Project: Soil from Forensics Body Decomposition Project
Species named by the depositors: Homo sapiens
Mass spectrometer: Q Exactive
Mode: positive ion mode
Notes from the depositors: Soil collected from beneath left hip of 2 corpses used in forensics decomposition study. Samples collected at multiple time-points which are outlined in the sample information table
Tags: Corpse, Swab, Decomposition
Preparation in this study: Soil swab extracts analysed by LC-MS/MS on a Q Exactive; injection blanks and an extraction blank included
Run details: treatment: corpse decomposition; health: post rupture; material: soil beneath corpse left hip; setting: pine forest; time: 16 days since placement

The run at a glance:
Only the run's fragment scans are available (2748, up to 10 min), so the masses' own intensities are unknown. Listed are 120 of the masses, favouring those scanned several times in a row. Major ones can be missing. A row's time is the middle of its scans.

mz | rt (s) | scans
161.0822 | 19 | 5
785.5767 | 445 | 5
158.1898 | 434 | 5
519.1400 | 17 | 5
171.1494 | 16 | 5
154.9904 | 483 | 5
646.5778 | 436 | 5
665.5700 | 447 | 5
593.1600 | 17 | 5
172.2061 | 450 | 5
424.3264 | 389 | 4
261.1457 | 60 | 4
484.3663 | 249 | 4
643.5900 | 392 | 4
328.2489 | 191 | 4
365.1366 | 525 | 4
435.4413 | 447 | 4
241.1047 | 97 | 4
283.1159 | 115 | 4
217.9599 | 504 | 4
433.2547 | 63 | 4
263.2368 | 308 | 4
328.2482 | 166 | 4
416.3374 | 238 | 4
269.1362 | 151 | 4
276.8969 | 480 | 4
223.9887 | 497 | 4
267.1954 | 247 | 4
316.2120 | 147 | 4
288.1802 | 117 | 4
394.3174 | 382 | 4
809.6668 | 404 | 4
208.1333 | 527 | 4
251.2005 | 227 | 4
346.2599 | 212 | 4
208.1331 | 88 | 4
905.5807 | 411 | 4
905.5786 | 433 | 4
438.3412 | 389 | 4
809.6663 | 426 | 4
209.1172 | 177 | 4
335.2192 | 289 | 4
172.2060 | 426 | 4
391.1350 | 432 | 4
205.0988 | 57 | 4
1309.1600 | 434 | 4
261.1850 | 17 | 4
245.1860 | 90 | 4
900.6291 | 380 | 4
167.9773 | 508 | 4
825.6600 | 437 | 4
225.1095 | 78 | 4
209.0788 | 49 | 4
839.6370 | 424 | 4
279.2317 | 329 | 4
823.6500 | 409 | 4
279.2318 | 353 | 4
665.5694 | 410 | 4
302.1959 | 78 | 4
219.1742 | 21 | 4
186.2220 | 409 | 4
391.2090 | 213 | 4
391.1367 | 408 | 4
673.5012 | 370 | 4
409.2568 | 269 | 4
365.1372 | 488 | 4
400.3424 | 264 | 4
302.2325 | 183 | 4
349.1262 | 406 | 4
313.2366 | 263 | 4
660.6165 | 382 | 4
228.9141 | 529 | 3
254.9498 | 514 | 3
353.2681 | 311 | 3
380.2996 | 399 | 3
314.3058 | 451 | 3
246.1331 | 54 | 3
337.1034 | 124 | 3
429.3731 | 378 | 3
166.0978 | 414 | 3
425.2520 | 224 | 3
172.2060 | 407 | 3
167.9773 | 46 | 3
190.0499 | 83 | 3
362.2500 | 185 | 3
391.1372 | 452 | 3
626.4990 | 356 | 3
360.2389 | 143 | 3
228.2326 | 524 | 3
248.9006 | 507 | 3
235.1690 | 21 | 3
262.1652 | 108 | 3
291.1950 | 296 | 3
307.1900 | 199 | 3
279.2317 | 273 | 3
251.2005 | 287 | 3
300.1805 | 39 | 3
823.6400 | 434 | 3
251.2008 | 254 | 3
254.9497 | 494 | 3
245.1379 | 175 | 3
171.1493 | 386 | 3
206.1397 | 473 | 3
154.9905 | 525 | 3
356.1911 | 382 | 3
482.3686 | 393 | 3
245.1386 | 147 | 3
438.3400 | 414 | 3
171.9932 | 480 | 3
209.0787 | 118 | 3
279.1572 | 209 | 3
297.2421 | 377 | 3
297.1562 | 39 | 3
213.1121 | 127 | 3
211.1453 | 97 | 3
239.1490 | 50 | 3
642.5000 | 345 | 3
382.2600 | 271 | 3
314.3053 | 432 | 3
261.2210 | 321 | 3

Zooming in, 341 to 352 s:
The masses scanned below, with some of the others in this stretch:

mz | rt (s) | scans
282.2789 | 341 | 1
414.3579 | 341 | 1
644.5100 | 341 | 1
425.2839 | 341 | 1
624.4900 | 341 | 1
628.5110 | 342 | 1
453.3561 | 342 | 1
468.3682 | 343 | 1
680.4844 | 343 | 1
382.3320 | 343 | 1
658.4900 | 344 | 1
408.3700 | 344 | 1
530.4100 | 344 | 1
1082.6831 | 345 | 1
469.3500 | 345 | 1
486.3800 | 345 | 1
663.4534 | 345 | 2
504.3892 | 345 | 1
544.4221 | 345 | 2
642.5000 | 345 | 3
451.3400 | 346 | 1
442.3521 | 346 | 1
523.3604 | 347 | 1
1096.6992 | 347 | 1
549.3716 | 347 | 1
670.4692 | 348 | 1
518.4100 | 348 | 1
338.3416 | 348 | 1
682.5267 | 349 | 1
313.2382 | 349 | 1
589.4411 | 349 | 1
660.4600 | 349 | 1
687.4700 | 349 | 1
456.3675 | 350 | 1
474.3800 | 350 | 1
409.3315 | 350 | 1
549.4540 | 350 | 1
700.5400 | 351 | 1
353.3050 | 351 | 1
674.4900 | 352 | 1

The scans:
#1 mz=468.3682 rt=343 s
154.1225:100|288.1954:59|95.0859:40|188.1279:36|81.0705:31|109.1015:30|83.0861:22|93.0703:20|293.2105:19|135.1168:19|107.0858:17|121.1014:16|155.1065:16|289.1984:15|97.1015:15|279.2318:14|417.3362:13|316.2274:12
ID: Best ion formula, uncertain: C27H50NO5+. Another ion of the same compound would help confirm this. Confidence 0.82.
Assigned peaks:
81.0705: C6H9+
83.0861: C6H11+
93.0703: C7H9+
95.0859: C7H11+
97.1015: C7H13+
107.0858: C8H11+
109.1015: C8H13+
154.1225: C9H16NO+
155.1065: C9H15O2+
188.1279: C9H18NO3+
279.2318: C18H31O2+ (loss of C9H19NO3)
293.2105: C18H29O3+ (loss of C9H21NO2)

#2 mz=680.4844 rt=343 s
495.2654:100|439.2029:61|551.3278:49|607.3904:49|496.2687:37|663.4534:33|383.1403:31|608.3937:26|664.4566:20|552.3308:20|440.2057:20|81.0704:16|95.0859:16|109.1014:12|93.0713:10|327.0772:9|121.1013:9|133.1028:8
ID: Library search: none. No confident formula. Small ions: 109.1014 C8H13+, 95.0859 C7H11+, 81.0704 C6H9+.

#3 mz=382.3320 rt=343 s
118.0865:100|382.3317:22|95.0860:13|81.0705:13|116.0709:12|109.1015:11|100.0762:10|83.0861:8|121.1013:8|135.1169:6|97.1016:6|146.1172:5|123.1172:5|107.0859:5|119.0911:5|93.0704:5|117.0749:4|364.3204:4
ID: Likely formula C23H43NO3 ([M+H]+, ion C23H44NO3+). Confidence 0.96. Likely class: Carboxylic acids and derivatives.
Assigned peaks:
81.0705: C6H9+
83.0861: C6H11+
93.0704: C7H9+
95.0860: C7H11+
97.1016: C7H13+
100.0762: C5H10NO+
107.0859: C8H11+
109.1015: C8H13+
116.0709: C5H10NO2+
118.0865: C5H12NO2+
123.1172: C9H15+
146.1172: C7H16NO2+
382.3317: precursor

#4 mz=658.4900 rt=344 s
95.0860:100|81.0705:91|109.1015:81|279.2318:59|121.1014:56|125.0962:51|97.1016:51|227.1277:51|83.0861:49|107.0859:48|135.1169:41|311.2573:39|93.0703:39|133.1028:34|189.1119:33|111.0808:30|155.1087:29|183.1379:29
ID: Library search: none. Candidate ion formulas, none certain: C36H68NO9+ 0.13. Small ions: 125.0962 C8H13O+, 111.0808 C7H11O+, 109.1015 C8H13+, 107.0859 C8H11+, 97.1016 C7H13+, 95.0860 C7H11+, 93.0703 C7H9+, 83.0861 C6H11+, 81.0705 C6H9+.

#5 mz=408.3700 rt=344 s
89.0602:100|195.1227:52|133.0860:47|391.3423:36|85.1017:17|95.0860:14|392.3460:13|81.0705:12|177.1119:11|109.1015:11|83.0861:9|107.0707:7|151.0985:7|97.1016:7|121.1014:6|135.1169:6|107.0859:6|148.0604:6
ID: Tentatively 2-[2-[2-(2-tetradecoxyethoxy)ethoxy]ethoxy]ethanol, CCCCCCCCCCCCCCOCCOCCOCCOCCO or a related isomer (C22H46O5, [M+NH4]+). Confidence 0.67. Likely class: Organooxygen compounds.
Assigned peaks:
81.0705: C6H9+
83.0861: C6H11+
85.1017: C6H13+
95.0860: C7H11+
97.1016: C7H13+
107.0707: C4H11O3+
107.0859: C8H11+
109.1015: C8H13+
195.1227: C8H19O5+
391.3423: C22H47O5+ (loss of NH3)

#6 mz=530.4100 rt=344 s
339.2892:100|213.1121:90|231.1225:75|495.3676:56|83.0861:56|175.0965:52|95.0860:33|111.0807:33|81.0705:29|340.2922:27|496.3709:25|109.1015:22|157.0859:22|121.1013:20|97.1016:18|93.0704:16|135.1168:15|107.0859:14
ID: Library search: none. No confident formula. Small ions: 157.0859 C8H13O3+, 111.0807 C7H11O+, 109.1015 C8H13+, 107.0859 C8H11+, 97.1016 C7H13+, 95.0860 C7H11+, 93.0704 C7H9+, 83.0861 C6H11+, 81.0705 C6H9+.

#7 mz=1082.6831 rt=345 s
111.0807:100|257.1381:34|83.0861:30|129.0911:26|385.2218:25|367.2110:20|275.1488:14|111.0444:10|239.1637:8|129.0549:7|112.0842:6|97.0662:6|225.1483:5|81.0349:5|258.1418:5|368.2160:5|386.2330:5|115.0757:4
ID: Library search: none. No confident formula. Small ions: 129.0911 C7H13O2+, 129.0549 C6H9O3+, 111.0807 C7H11O+, 111.0444 C6H7O2+, 83.0861 C6H11+.

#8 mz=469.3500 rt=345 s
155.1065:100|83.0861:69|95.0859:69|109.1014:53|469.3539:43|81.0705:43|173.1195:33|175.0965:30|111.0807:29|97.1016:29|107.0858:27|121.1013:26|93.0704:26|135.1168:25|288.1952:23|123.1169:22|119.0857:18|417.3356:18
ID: Best ion formula, uncertain: C27H49O6+. This scan alone may not settle the call. Confidence 0.81.
Assigned peaks:
81.0705: C6H9+
83.0861: C6H11+
93.0704: C7H9+
95.0859: C7H11+
97.1016: C7H13+
107.0858: C8H11+
109.1014: C8H13+
111.0807: C7H11O+
119.0857: C9H11+
123.1169: C9H15+
155.1065: C9H15O2+
175.0965: C8H15O4+
469.3539: precursor

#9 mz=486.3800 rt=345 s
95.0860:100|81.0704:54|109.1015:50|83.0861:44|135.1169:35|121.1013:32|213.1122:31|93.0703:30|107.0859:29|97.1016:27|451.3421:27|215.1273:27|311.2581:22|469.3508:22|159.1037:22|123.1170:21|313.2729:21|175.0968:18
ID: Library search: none. Candidate ion formulas, none certain: C27H52NO6+ 0.47. Small ions: 123.1170 C9H15+, 109.1015 C8H13+, 107.0859 C8H11+, 97.1016 C7H13+, 95.0860 C7H11+, 93.0703 C7H9+, 83.0861 C6H11+, 81.0704 C6H9+.

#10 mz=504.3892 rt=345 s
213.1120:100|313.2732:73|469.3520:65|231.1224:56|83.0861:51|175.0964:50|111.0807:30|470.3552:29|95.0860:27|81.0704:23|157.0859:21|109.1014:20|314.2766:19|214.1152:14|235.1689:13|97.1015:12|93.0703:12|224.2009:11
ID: Likely formula C27H50O7 ([M+NH4]+, ion C27H54NO7+). Confidence 0.96. Likely class: Glycerolipids.
Assigned peaks:
81.0704: C6H9+
83.0861: C6H11+
93.0703: C7H9+
95.0860: C7H11+
97.1015: C7H13+
109.1014: C8H13+
111.0807: C7H11O+
157.0859: C8H13O3+
175.0964: C8H15O4+
213.1120: C11H17O4+
224.2009: C14H26NO+
231.1224: C11H19O5+
235.1689: C15H23O2+
313.2732: C19H37O3+ (loss of C8H17NO4)
469.3520: C27H49O6+ (loss of H2O + NH3)

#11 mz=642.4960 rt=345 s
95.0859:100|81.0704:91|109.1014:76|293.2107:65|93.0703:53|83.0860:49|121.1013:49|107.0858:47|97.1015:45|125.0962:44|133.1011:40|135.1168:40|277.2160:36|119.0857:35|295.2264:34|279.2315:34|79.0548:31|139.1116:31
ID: Best ion formula, uncertain: C36H68NO8+. This scan alone may not settle the call. Confidence 0.51.
Assigned peaks:
79.0548: C6H7+
81.0704: C6H9+
83.0860: C6H11+
93.0703: C7H9+
95.0859: C7H11+
97.1015: C7H13+
107.0858: C8H11+
109.1014: C8H13+
119.0857: C9H11+
125.0962: C8H13O+
139.1116: C9H15O+
277.2160: C18H29O2+
279.2315: C18H31O2+
293.2107: C18H29O3+
295.2264: C18H31O3+

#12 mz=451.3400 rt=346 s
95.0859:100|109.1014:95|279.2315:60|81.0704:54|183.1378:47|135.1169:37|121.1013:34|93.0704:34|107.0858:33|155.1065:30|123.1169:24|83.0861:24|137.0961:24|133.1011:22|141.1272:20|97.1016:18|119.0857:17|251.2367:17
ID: Ion formula C27H47O5+; adduct and structure open. Confidence 0.98.
Assigned peaks:
81.0704: C6H9+
83.0861: C6H11+
93.0704: C7H9+
95.0859: C7H11+
97.1016: C7H13+
107.0858: C8H11+
109.1014: C8H13+
119.0857: C9H11+
123.1169: C9H15+
137.0961: C9H13O+
141.1272: C9H17O+
155.1065: C9H15O2+
183.1378: C11H19O2+
251.2367: C17H31O+
279.2315: C18H31O2+ (loss of C9H16O3)

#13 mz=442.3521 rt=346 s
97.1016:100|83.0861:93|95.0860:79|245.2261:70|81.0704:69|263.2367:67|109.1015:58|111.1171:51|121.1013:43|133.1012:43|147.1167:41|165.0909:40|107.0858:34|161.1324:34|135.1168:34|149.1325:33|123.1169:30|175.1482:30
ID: Precursor ion composition C25H48NO5+; no structure assigned.
Assigned peaks:
81.0704: C6H9+
83.0861: C6H11+
95.0860: C7H11+
97.1016: C7H13+
107.0858: C8H11+
109.1015: C8H13+
111.1171: C8H15+
123.1169: C9H15+
147.1167: C11H15+
149.1325: C11H17+
161.1324: C12H17+
165.0909: C10H13O2+
175.1482: C13H19+
263.2367: C18H31O+ (loss of C7H17NO4)

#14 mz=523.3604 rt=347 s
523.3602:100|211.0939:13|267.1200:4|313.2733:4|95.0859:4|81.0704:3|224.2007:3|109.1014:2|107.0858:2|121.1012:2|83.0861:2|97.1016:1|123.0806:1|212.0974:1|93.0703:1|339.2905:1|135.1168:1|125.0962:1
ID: Best ion formula, uncertain: C28H52NaO7+. Confidence 0.53.
Assigned peaks:
81.0704: C6H9+
83.0861: C6H11+
93.0703: C7H9+
95.0859: C7H11+
97.1016: C7H13+
107.0858: C8H11+
109.1014: C8H13+
123.0806: C8H11O+
125.0962: C8H13O+
211.0939: C9H16NaO4+
267.1200: C12H20NaO5+
313.2733: C19H37O3+
339.2905: C21H39O3+ (loss of C7H13NaO4)
523.3602: precursor

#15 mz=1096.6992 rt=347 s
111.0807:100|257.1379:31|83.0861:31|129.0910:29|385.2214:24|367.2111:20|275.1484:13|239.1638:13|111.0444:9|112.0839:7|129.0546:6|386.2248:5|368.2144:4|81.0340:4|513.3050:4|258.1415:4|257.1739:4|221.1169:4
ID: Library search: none. No confident formula. Small ions: 129.0910 C7H13O2+, 129.0546 C6H9O3+, 111.0807 C7H11O+, 111.0444 C6H7O2+, 83.0861 C6H11+.

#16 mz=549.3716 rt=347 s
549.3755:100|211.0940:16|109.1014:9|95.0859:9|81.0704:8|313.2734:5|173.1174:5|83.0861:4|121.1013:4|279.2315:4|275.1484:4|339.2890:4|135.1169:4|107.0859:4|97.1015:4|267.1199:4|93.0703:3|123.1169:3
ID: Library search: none. No confident formula. Small ions: 173.1174 C9H17O3+, 123.1169 C9H15+, 109.1014 C8H13+, 107.0859 C8H11+, 97.1015 C7H13+, 95.0859 C7H11+, 93.0703 C7H9+, 83.0861 C6H11+, 81.0704 C6H9+.

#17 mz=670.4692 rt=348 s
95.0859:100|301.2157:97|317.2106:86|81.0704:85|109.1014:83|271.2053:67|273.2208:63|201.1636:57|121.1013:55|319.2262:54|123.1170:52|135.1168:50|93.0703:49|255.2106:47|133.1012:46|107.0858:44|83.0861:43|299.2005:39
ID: Likely formula C40H60O7 ([M+NH4]+, ion C40H64NO7+). This scan alone may not settle the call. Confidence 0.77.
Assigned peaks:
81.0704: C6H9+
83.0861: C6H11+
93.0703: C7H9+
95.0859: C7H11+
107.0858: C8H11+
109.1014: C8H13+
123.1170: C9H15+
201.1636: C15H21+
255.2106: C19H27+
271.2053: C19H27O+
273.2208: C19H29O+
299.2005: C20H27O2+
301.2157: C20H29O2+
317.2106: C20H29O3+
319.2262: C20H31O3+

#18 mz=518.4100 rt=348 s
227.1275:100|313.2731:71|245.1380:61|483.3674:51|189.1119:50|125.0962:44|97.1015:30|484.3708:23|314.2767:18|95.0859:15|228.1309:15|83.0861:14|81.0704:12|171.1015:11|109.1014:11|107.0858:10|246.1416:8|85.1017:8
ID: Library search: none. No confident formula. Small ions: 171.1015 C9H15O3+, 125.0962 C8H13O+, 109.1014 C8H13+, 107.0858 C8H11+, 97.1015 C7H13+, 95.0859 C7H11+, 85.1017 C6H13+, 83.0861 C6H11+, 81.0704 C6H9+.

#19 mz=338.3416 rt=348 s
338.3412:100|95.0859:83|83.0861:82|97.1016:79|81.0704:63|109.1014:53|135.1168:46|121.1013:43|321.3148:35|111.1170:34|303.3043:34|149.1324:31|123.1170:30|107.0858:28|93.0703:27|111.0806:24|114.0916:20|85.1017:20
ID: Likely formula C22H43NO ([M+H]+, ion C22H44NO+). Confidence 0.97. Likely class: Fatty Acyls.
Assigned peaks:
81.0704: C6H9+
83.0861: C6H11+
85.1017: C6H13+
93.0703: C7H9+
95.0859: C7H11+
97.1016: C7H13+
107.0858: C8H11+
109.1014: C8H13+
111.0806: C7H11O+
111.1170: C8H15+
114.0916: C6H12NO+
123.1170: C9H15+
149.1324: C11H17+
303.3043: C22H39+ (loss of H2O + NH3)
321.3148: C22H41O+ (loss of NH3)
338.3412: precursor

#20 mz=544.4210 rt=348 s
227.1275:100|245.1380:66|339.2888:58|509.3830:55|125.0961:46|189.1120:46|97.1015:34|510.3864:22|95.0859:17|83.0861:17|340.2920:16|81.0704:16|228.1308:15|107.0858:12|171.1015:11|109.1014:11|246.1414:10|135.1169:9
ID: Best ion formula, uncertain: C30H58NO7+.
Assigned peaks:
81.0704: C6H9+
83.0861: C6H11+
95.0859: C7H11+
97.1015: C7H13+
107.0858: C8H11+
109.1014: C8H13+
125.0961: C8H13O+
171.1015: C9H15O3+
189.1120: C9H17O4+
227.1275: C12H19O4+
245.1380: C12H21O5+
339.2888: C21H39O3+
509.3830: C30H53O6+ (loss of H2O + NH3)

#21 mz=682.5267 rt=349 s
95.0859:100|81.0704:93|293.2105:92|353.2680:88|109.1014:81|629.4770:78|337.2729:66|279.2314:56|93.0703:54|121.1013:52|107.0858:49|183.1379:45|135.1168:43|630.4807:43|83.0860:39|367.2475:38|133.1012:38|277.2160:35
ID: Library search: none. Candidate ion formulas, none certain: C39H72NO8+ 0.20. Small ions: 109.1014 C8H13+, 107.0858 C8H11+, 95.0859 C7H11+, 93.0703 C7H9+, 83.0860 C6H11+, 81.0704 C6H9+.

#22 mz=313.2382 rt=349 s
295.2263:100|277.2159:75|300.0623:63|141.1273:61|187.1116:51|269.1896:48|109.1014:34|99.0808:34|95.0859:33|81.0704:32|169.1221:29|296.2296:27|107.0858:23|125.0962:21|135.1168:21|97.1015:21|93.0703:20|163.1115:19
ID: Ion formula C18H33O4+; adduct and structure open. Confidence 1.00.
Assigned peaks:
81.0704: C6H9+
93.0703: C7H9+
95.0859: C7H11+
97.1015: C7H13+
99.0808: C6H11O+
107.0858: C8H11+
109.1014: C8H13+
125.0962: C8H13O+ (loss of C10H20O3)
141.1273: C9H17O+ (loss of C9H16O3)
163.1115: C11H15O+
169.1221: C10H17O2+ (loss of C8H16O2)
277.2159: C18H29O2+ (loss of 2 H2O)
295.2263: C18H31O3+ (loss of H2O)

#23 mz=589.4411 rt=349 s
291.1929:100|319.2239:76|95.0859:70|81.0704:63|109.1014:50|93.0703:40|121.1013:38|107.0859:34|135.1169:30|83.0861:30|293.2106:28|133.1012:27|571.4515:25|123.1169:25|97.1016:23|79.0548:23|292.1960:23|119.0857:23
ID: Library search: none. Candidate ion formulas, none certain: C31H61N2O8+ 0.51. Under C31H61N2O8+: fragment formulas: 319.2239 C15H31N2O5+, 293.2106 C18H29O3+, 291.1929 C13H27N2O5+, 123.1169 C9H15+, 119.0857 C9H11+, 109.1014 C8H13+, 107.0859 C8H11+, 97.1016 C7H13+, 95.0859 C7H11+, 93.0703 C7H9+, 83.0861 C6H11+, 81.0704 C6H9+, 79.0548 C6H7+.

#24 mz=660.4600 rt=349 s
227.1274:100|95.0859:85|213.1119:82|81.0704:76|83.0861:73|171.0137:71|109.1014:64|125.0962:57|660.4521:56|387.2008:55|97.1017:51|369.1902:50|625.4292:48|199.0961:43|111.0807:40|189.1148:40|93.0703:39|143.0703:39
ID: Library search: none. Candidate ion formulas, none certain: C35H67NO8P+ 0.84. If right, neutral C35H66NO8P, [M+H]+. Under C35H67NO8P+: fragments: 227.1274 C12H19O4+, 213.1119 C11H17O4+, 199.0961 C10H15O4+, 143.0703 C7H11O3+, 125.0962 C8H13O+, 111.0807 C7H11O+, 109.1014 C8H13+, 97.1017 C7H13+, 95.0859 C7H11+, 93.0703 C7H9+, 83.0861 C6H11+, 81.0704 C6H9+.

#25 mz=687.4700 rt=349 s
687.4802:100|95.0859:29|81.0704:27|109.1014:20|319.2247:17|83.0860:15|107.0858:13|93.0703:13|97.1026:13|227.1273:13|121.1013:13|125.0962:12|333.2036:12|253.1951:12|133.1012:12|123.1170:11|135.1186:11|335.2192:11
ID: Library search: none. No confident formula. Small ions: 125.0962 C8H13O+, 123.1170 C9H15+, 109.1014 C8H13+, 107.0858 C8H11+, 95.0859 C7H11+, 93.0703 C7H9+, 83.0860 C6H11+, 81.0704 C6H9+.

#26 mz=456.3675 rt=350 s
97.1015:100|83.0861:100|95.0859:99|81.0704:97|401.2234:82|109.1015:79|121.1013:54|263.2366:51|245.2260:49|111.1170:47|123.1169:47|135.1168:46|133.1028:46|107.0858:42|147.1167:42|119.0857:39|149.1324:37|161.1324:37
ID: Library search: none. Candidate ion formulas, none certain: C26H50NO5+ 0.87. Under C26H50NO5+: fragments: 263.2366 C18H31O+, 245.2260 C18H29+, 161.1324 C12H17+, 149.1324 C11H17+, 147.1167 C11H15+, 123.1169 C9H15+, 119.0857 C9H11+, 111.1170 C8H15+, 109.1015 C8H13+, 107.0858 C8H11+, 97.1015 C7H13+, 95.0859 C7H11+, 83.0861 C6H11+, 81.0704 C6H9+.

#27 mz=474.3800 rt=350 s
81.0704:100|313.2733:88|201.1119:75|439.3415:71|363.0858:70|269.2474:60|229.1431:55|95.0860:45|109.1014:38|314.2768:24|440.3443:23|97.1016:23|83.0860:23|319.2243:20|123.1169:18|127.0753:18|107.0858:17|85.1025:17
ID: Best ion formula, uncertain: C26H52NO6+. Confidence 0.51.
Assigned peaks:
81.0704: C6H9+
83.0860: C6H11+
95.0860: C7H11+
97.1016: C7H13+
107.0858: C8H11+
109.1014: C8H13+
123.1169: C9H15+
127.0753: C7H11O2+
201.1119: C10H17O4+
229.1431: C12H21O4+
269.2474: C17H33O2+
313.2733: C19H37O3+ (loss of C7H15NO3)
439.3415: C26H47O5+ (loss of H2O + NH3)

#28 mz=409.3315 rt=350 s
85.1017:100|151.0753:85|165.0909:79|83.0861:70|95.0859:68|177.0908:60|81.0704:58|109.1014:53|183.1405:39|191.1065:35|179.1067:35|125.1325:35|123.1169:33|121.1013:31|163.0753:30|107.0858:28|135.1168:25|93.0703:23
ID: Likely formula C25H44O4 ([M+H]+, ion C25H45O4+). Confidence 0.76.
Assigned peaks:
81.0704: C6H9+
83.0861: C6H11+
85.1017: C6H13+
93.0703: C7H9+
95.0859: C7H11+
107.0858: C8H11+
109.1014: C8H13+
123.1169: C9H15+
125.1325: C9H17+
151.0753: C9H11O2+
163.0753: C10H11O2+
165.0909: C10H13O2+
177.0908: C11H13O2+
179.1067: C11H15O2+
191.1065: C12H15O2+

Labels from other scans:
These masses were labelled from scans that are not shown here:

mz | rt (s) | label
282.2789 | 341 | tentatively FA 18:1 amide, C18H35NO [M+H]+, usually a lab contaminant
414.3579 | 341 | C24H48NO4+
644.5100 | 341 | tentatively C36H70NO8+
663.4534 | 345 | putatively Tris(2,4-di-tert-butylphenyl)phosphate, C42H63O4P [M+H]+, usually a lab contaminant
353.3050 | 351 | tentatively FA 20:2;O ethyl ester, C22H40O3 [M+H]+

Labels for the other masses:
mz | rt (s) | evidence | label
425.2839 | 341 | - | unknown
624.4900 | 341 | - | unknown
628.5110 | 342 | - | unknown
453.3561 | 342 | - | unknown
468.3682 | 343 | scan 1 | tentatively C27H50NO5+
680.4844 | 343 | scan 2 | unknown
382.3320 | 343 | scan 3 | probably C23H43NO3 [M+H]+
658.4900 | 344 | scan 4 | unknown
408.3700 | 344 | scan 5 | tentatively 2-[2-[2-(2-tetradecoxyethoxy)ethoxy]ethoxy]ethanol or an isomer, C22H46O5 [M+NH4]+, usually a lab contaminant
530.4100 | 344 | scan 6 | unknown
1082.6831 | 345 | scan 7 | unknown
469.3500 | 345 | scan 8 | tentatively C27H49O6+
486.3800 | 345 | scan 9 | unknown
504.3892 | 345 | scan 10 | probably C27H50O7 [M+NH4]+
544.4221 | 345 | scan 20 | tentatively C30H58NO7+
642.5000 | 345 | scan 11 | tentatively C36H68NO8+
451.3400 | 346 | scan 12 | C27H47O5+
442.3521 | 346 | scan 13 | C25H48NO5+
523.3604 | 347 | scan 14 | tentatively C28H52NaO7+
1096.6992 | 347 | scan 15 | unknown
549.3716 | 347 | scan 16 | unknown
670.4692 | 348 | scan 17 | probably C40H60O7 [M+NH4]+
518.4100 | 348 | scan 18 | unknown
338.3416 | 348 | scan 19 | probably C22H43NO [M+H]+
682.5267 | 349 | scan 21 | unknown
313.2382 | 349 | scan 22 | C18H33O4+
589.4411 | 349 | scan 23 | unknown
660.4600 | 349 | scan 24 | unknown
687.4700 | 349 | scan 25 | unknown
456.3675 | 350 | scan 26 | unknown
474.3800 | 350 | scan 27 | tentatively C26H52NO6+
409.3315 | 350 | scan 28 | probably C25H44O4 [M+H]+
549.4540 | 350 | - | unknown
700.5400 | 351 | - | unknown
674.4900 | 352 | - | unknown